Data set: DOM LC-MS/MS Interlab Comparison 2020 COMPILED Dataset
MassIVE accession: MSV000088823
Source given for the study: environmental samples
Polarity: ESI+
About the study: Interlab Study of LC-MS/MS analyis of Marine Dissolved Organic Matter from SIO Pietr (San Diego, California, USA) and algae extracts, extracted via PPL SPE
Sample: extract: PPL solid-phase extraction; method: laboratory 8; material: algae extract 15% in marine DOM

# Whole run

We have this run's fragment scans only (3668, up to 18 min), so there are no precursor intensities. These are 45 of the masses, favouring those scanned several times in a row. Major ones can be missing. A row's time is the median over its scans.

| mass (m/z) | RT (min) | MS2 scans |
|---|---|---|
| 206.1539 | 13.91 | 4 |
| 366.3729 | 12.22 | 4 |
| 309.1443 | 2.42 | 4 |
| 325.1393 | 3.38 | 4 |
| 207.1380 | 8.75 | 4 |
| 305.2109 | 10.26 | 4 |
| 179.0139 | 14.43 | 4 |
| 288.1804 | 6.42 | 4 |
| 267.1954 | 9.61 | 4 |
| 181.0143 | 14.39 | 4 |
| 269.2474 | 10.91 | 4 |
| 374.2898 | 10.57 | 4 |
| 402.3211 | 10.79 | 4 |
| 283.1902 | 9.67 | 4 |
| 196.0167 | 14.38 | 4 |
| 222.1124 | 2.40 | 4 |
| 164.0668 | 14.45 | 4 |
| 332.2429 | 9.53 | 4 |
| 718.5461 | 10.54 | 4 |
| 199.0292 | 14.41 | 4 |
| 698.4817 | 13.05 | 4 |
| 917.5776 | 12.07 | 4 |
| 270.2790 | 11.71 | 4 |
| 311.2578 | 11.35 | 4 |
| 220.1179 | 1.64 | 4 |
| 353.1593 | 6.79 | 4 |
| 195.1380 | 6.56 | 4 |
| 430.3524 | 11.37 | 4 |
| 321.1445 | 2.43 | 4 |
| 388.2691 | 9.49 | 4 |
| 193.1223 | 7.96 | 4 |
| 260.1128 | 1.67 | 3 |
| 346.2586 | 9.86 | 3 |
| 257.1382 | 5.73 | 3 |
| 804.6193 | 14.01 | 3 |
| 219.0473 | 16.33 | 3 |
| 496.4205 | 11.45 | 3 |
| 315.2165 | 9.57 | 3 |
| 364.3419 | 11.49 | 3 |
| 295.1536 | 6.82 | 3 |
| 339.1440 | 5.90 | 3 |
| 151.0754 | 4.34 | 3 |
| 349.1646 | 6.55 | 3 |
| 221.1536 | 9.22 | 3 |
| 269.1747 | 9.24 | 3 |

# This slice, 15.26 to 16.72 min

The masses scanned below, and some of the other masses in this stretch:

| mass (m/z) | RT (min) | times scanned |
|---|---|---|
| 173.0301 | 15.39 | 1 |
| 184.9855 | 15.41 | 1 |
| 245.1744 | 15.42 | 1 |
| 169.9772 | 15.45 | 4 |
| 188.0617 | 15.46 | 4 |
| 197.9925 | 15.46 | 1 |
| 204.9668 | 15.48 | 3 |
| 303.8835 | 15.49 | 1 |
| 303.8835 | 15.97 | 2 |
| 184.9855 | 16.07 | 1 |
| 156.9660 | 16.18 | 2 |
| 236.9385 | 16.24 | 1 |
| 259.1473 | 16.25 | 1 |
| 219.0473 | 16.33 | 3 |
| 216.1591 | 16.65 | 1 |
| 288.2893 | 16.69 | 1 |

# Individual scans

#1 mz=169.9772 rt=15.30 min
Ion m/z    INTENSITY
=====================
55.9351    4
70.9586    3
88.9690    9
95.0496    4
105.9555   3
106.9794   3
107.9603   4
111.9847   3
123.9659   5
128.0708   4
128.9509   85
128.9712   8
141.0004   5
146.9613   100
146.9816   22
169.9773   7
Reads as inorganic or metal-containing ion. Confidence 0.80.

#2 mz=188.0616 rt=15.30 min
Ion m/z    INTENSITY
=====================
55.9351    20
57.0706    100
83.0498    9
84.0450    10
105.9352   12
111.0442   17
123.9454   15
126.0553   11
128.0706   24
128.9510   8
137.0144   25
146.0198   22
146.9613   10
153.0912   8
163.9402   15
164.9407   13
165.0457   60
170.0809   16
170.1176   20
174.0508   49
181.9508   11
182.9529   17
Fragments with one fitting formula: 128.0706 C6H10NO2+, 126.0553 C6H8NO2+, 111.0442 C6H7O2+. No formula scored well. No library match.

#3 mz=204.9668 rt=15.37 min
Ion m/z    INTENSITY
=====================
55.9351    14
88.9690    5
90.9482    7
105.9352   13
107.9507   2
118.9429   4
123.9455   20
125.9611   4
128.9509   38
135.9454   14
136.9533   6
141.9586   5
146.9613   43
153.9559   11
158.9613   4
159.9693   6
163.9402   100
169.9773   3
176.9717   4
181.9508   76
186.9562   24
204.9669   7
Reads as inorganic or metal-containing ion. Confidence 0.80.

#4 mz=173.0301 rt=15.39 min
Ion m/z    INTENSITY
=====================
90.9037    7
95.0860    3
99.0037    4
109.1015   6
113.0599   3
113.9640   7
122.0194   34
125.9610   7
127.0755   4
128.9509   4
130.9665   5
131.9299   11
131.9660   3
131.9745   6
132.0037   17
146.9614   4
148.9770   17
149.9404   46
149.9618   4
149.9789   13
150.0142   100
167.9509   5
Reads as inorganic or metal-containing ion. This scan alone may not settle the call. Confidence 0.78.

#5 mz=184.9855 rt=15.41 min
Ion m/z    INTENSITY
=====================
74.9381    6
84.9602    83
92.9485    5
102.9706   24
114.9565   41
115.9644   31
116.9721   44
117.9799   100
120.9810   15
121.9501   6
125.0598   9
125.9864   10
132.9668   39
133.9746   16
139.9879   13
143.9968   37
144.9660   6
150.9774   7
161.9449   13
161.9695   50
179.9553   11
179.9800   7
Reads as inorganic or metal-containing ion. Confidence 0.80.

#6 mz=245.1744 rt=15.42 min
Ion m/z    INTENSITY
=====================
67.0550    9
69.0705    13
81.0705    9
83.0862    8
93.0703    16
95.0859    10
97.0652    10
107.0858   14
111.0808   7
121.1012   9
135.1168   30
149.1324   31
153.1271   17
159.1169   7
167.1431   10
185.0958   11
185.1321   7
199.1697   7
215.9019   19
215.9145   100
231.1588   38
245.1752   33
Ion C13H25O4+, likely [M+H]+ of C13H24O4; structure open. Confidence 0.95.
Peaks: 67.0550 = C5H7+; 69.0705 = C5H9+; 81.0705 = C6H9+; 83.0862 = C6H11+; 93.0703 = C7H9+; 95.0859 = C7H11+; 97.0652 = C6H9O+; 107.0858 = C8H11+; 111.0808 = C7H11O+; 121.1012 = C9H13+; 135.1168 = C10H15+; 149.1324 = C11H17+; 153.1271 = C10H17O+; 159.1169 = C12H15+; 167.1431 = C11H19O+; 199.1697 = C12H23O2+; 231.1588 = C12H23O4+; 245.1752 = precursor

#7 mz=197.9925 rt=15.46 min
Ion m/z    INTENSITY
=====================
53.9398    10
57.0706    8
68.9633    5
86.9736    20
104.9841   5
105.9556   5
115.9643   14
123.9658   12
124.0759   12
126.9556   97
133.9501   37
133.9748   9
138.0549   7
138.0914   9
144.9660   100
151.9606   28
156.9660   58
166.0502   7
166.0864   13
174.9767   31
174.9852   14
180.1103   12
Reads as inorganic or metal-containing ion. Confidence 0.80.

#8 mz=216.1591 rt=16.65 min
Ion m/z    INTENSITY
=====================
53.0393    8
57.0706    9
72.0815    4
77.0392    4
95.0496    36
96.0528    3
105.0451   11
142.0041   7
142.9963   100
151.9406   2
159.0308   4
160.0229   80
Tentative composition C11H22NO3+. Some main peaks are unassigned, so the spectrum may be mixed.

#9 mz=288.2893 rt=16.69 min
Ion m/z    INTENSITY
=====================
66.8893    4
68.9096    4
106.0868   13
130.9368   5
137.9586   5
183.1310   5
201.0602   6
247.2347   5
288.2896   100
Tentative composition C17H38NO2+.

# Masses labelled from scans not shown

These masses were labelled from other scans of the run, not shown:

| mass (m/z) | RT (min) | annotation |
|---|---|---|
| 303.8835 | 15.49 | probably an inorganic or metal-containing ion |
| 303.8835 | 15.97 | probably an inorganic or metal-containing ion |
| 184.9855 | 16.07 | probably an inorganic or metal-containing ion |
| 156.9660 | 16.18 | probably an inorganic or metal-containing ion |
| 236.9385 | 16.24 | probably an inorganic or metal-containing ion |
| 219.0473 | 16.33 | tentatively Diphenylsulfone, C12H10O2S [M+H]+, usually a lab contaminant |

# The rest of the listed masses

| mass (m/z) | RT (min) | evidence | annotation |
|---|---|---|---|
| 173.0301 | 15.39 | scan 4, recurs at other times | probably an inorganic or metal-containing ion (perhaps background, or a peak's tail) |
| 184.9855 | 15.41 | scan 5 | probably an inorganic or metal-containing ion |
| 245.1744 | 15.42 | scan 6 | probably C13H24O4 [M+H]+ |
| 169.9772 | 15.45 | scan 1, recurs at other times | probably an inorganic or metal-containing ion (perhaps background, or a peak's tail) |
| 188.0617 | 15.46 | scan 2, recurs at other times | not assigned (perhaps background, or a peak's tail) |
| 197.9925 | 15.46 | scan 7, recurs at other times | probably an inorganic or metal-containing ion (perhaps background, or a peak's tail) |
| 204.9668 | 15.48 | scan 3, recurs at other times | probably an inorganic or metal-containing ion (perhaps background, or a peak's tail) |
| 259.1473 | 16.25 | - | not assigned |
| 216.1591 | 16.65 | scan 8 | tentatively C11H22NO3+ (the spectrum may be mixed) |
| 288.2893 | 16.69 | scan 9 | tentatively C17H38NO2+ |